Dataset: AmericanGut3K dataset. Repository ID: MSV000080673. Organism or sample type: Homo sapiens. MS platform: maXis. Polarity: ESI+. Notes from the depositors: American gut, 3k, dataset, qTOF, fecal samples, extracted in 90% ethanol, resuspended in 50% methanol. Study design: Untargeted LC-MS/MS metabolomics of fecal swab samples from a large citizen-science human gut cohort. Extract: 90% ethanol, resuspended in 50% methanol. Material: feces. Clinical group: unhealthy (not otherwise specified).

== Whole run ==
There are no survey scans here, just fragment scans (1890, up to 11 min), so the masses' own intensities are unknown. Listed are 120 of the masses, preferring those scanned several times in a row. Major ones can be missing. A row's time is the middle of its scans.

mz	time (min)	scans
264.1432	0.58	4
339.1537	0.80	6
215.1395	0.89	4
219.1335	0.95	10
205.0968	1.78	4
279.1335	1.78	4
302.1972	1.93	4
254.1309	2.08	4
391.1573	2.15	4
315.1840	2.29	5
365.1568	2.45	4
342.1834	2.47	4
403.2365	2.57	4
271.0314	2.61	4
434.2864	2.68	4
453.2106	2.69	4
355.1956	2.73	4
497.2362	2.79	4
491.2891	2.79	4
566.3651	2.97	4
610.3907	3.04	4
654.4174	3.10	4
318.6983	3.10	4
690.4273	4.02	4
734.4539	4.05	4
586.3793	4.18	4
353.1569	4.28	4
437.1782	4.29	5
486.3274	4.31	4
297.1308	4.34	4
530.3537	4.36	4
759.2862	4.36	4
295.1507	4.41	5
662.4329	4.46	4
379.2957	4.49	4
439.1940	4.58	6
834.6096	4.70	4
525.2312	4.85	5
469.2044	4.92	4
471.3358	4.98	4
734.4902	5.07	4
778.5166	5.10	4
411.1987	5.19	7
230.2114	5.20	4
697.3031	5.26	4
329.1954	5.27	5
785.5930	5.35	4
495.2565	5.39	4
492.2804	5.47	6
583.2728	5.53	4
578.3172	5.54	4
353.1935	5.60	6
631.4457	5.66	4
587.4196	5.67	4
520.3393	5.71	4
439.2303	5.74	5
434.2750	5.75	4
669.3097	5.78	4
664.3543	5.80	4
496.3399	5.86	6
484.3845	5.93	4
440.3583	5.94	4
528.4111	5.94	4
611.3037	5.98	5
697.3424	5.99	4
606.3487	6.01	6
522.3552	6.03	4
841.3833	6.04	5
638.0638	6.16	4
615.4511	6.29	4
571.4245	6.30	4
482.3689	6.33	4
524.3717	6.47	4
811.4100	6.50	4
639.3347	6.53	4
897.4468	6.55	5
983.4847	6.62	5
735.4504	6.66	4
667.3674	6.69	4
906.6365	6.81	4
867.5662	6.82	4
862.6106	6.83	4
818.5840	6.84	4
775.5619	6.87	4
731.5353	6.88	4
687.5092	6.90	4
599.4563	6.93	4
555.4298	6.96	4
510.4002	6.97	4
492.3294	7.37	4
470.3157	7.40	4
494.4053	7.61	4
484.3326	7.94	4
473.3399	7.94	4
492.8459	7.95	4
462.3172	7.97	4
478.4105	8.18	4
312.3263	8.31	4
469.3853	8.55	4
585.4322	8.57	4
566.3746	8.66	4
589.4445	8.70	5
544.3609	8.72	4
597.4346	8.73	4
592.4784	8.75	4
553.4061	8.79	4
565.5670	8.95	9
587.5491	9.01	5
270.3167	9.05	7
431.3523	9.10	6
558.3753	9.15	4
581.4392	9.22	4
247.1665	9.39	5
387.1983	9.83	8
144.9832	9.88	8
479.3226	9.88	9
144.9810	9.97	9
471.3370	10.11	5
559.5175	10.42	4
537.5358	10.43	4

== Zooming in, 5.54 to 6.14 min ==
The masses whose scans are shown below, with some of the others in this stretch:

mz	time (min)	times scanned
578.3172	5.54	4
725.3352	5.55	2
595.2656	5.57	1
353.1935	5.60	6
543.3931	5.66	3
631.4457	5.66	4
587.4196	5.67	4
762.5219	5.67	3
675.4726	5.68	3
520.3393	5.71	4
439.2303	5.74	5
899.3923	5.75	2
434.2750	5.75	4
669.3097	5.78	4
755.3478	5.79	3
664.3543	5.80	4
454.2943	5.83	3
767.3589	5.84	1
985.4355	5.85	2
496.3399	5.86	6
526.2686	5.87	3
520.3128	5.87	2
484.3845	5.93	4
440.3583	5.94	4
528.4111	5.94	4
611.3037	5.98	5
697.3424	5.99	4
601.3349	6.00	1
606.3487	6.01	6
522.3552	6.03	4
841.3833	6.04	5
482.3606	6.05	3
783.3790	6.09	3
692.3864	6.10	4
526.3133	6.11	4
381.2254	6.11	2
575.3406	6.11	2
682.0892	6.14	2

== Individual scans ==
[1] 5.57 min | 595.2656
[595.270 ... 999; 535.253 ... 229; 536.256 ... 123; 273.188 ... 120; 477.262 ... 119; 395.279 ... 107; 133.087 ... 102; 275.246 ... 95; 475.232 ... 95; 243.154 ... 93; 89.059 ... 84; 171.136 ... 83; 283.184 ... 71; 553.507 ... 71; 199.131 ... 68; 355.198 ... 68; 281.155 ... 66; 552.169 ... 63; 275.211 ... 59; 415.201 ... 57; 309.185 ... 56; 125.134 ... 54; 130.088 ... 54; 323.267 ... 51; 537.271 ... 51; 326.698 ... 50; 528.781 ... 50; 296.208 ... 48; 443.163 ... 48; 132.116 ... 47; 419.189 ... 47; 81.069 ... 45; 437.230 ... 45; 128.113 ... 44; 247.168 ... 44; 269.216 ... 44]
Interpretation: Neutral losses: C6H12O6 to 415.201. Low-mass fragments fit 89.059 C4H9O2+, 81.069 C6H9+. Commonly read as 89.059 (polyethylene glycol unit), though other structures fit.

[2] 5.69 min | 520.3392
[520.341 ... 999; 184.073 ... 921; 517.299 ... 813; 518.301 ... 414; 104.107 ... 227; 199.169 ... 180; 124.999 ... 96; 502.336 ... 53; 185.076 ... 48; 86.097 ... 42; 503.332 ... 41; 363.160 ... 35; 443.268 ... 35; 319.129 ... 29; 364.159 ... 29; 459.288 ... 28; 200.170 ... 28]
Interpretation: Peaks explained: 184.073 C5H15NO4P+, 104.107 C5H14NO+. LPC 18:2, C26H50NO7P, [M+H]+; lysophosphatidylcholine by its class-specific fragments.

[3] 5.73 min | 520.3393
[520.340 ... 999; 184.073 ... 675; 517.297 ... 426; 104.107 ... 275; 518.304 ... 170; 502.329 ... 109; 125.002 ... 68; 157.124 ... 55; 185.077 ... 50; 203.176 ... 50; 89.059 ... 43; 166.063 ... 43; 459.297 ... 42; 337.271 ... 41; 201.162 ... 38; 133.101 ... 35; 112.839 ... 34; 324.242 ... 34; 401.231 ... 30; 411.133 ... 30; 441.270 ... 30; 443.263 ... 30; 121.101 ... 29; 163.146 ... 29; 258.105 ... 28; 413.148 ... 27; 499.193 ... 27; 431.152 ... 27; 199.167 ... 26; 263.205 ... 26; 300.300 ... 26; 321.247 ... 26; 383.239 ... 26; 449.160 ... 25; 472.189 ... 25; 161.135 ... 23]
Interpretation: Level 3: LPC 18:2 | C26H50NO7P | [M+H]+.

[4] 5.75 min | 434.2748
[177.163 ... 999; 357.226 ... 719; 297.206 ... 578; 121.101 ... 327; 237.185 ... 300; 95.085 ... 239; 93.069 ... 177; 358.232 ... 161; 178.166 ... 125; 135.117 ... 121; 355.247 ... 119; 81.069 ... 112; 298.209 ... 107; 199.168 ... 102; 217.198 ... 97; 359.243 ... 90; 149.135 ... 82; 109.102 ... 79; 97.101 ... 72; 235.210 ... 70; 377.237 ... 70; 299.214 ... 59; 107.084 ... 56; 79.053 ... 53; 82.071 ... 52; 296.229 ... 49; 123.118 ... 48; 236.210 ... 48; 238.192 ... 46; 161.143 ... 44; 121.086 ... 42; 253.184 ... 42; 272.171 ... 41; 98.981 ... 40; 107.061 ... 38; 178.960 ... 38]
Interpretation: Fragment formulas: 357.226 C19H33O6+, 297.206 C17H29O4+, 177.163 C13H21+, 121.101 C9H13+. C21H40NO8+; most likely C21H36O8 as [M+NH4]+. No structure assigned. Confidence 0.97. Likely class: Carboxylic acids and derivatives.
Candidates for C21H36O8 [M+NH4]+, with the chance of each:
- 0.07 [7-acetyloxy-4,4-bis(3-acetyloxypropyl)heptyl] acetate, CC(=O)OCCCC(CCCOC(C)=O)(CCCOC(C)=O)CCCOC(C)=O
- 0.05 [(2S,3S,4R)-2,3,4-triacetyloxytridecyl] acetate, CCCCCCCCCC(OC(C)=O)C(OC(C)=O)C(COC(C)=O)OC(C)=O
- 0.88 other

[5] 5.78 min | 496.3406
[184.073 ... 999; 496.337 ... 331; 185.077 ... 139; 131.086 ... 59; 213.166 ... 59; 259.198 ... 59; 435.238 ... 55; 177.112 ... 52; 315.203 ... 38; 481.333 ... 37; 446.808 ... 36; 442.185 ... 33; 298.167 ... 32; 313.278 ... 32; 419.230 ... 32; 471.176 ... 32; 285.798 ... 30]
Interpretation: The ion is C24H51NO7P+. Confidence 0.99. Likely class: Glycerophospholipids.

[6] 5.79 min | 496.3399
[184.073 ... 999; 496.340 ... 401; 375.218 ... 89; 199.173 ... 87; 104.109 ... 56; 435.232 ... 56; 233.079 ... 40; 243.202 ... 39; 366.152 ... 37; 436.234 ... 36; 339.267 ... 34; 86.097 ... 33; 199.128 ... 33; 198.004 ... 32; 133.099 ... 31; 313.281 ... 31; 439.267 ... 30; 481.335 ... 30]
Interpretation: The ion is C24H51NO7P+. Confidence 0.99. Likely class: Glycerophospholipids.

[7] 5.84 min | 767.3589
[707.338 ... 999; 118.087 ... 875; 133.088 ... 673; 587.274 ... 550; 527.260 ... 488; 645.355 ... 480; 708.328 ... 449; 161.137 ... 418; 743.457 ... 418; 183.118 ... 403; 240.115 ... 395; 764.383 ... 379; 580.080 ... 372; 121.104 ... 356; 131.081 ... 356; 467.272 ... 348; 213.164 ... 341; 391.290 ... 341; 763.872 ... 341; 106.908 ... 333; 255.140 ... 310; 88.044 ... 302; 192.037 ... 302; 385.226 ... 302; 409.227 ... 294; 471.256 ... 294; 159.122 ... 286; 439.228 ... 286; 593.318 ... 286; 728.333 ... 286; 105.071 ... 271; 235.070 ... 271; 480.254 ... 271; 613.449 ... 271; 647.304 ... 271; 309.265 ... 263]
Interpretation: Neutral losses: C2H4O2 to 707.338. Low-mass fragments fit 131.081 C5H11N2O2+.

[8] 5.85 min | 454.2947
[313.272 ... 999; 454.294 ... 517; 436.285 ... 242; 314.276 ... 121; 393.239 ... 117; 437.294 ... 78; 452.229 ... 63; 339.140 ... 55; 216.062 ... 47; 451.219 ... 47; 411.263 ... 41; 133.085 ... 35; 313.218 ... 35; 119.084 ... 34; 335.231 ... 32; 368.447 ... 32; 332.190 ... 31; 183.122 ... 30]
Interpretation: Level 3: LPE 16:0 | C21H44NO7P | [M+H]+.

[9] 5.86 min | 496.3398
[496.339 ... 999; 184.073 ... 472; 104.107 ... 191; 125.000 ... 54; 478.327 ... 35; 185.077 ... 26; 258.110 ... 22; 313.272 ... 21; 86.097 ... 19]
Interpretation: Lipid: LPC 16:0 (C24H50NO7P, [M+H]+).

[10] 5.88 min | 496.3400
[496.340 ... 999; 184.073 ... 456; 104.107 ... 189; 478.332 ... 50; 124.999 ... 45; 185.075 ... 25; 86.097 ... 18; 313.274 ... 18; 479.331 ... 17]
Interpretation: Assigned ions: 184.073 C5H15NO4P+, 124.999 C2H6O4P+, 104.107 C5H14NO+. Lipid: LPC 16:0 (C24H50NO7P, [M+H]+).

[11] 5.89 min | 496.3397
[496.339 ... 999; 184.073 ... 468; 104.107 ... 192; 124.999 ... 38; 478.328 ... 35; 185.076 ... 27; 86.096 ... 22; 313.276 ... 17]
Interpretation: Fragments: 478.328 C24H49NO6P+, 184.073 C5H15NO4P+, 124.999 C2H6O4P+, 104.107 C5H14NO+, 86.096 C5H12N+. lysophosphatidylcholine; LPC 16:0; C24H50NO7P; [M+H]+.

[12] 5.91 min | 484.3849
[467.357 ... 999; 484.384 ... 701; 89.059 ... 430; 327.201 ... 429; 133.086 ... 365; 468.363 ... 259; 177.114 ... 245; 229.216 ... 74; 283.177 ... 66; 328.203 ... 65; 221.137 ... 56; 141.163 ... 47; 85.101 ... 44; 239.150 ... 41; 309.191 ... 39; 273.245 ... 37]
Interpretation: The ion is C24H54NO8+. Confidence 0.99. Likely class: Organooxygen compounds.

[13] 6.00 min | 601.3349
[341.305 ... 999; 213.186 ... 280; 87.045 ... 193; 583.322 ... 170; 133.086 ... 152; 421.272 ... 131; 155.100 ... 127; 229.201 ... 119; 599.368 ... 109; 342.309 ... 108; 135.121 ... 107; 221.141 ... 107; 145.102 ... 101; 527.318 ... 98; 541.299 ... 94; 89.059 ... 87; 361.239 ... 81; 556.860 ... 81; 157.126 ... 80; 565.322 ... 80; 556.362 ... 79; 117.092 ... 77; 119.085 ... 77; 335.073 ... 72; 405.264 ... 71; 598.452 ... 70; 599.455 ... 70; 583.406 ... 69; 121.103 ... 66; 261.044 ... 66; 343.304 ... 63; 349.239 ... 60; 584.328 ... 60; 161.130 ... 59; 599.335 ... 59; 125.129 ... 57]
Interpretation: Neutral losses: H2O to 583.322, C6H12O6 to 421.272. Tentatively the lipid LPI 18:0 (C27H53O12P, [M+H]+). Confidence 0.65.

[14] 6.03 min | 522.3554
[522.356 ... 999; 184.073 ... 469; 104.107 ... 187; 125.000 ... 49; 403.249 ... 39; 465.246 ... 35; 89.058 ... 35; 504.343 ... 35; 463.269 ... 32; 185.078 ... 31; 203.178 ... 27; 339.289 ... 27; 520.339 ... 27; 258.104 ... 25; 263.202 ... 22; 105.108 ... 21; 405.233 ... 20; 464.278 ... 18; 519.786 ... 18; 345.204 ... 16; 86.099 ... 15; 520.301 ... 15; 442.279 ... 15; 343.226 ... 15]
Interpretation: Level 3: LPC 18:1 | C26H52NO7P | [M+H]+.

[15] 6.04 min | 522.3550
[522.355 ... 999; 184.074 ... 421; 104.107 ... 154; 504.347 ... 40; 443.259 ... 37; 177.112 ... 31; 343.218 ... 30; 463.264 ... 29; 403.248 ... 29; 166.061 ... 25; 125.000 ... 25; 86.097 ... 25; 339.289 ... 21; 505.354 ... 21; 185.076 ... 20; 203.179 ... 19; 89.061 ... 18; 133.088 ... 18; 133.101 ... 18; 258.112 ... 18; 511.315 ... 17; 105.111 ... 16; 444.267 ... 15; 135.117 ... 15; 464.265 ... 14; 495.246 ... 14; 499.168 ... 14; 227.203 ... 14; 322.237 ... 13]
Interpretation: LPC 18:1, C26H52NO7P, [M+H]+; lysophosphatidylcholine by its class-specific fragments.

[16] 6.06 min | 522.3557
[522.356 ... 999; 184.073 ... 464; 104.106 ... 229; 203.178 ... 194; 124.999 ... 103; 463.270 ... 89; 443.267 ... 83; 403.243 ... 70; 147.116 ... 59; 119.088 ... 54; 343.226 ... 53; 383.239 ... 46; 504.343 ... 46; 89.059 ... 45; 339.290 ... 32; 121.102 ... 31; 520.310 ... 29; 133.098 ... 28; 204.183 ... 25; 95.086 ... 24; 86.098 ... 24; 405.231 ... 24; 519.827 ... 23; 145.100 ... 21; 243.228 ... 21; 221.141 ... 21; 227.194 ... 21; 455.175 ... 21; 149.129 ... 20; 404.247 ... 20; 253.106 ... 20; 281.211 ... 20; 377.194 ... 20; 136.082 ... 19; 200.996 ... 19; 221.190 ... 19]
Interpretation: [M+H]+ of LPC 18:1, C26H52NO7P (rule-based lipid annotation).

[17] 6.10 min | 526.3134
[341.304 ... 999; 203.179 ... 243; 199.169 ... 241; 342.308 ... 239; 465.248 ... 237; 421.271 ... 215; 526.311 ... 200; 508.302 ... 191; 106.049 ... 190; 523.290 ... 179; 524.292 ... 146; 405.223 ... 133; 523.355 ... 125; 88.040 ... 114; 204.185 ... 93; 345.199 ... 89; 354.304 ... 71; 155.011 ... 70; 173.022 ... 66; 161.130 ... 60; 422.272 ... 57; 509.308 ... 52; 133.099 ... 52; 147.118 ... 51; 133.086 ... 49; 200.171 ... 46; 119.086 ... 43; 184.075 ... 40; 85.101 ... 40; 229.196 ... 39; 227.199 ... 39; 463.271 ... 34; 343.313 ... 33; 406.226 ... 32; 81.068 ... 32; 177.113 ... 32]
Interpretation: [M+H]+ of LPS 18:0, C24H48NO9P. Confidence 0.91.

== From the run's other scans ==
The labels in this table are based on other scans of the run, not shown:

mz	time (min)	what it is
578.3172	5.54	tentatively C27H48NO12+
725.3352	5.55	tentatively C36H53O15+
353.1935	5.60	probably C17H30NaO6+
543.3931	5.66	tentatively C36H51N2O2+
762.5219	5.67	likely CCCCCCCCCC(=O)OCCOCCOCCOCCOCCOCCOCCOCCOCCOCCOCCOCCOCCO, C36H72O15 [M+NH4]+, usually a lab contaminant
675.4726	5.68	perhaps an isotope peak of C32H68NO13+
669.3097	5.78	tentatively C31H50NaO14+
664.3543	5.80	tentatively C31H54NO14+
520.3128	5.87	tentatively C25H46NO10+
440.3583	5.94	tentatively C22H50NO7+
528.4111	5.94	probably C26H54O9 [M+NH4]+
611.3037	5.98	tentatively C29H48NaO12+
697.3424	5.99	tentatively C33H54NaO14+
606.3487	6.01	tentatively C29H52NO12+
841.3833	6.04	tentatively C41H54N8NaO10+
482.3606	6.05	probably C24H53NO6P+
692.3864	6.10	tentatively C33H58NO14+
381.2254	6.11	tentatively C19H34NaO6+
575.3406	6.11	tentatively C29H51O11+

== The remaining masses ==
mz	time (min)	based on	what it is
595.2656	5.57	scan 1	unassigned
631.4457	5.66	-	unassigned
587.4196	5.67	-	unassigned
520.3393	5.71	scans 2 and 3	LPC 18:2, C26H50NO7P [M+H]+
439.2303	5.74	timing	probably [M+Na]+ of the molecule that gives 434.2750 (C21H36O8)
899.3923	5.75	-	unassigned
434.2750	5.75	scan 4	probably C21H36O8 [M+NH4]+
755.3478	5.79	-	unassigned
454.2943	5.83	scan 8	LPE 16:0, C21H44NO7P [M+H]+
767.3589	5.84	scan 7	unassigned
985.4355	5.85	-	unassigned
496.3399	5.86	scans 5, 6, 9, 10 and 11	LPC 16:0, C24H50NO7P [M+H]+
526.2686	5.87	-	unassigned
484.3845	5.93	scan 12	C24H54NO8+
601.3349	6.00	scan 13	tentatively LPI 18:0, C27H53O12P [M+H]+
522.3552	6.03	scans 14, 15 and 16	LPC 18:1, C26H52NO7P [M+H]+
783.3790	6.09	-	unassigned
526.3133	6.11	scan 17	LPS 18:0, C24H48NO9P [M+H]+
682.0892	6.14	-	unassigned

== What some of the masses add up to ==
- At 5.75 min, 2 masses probably come from one molecule, C21H36O8: 434.2750 [M+NH4]+ and 439.2303 [M+Na]+.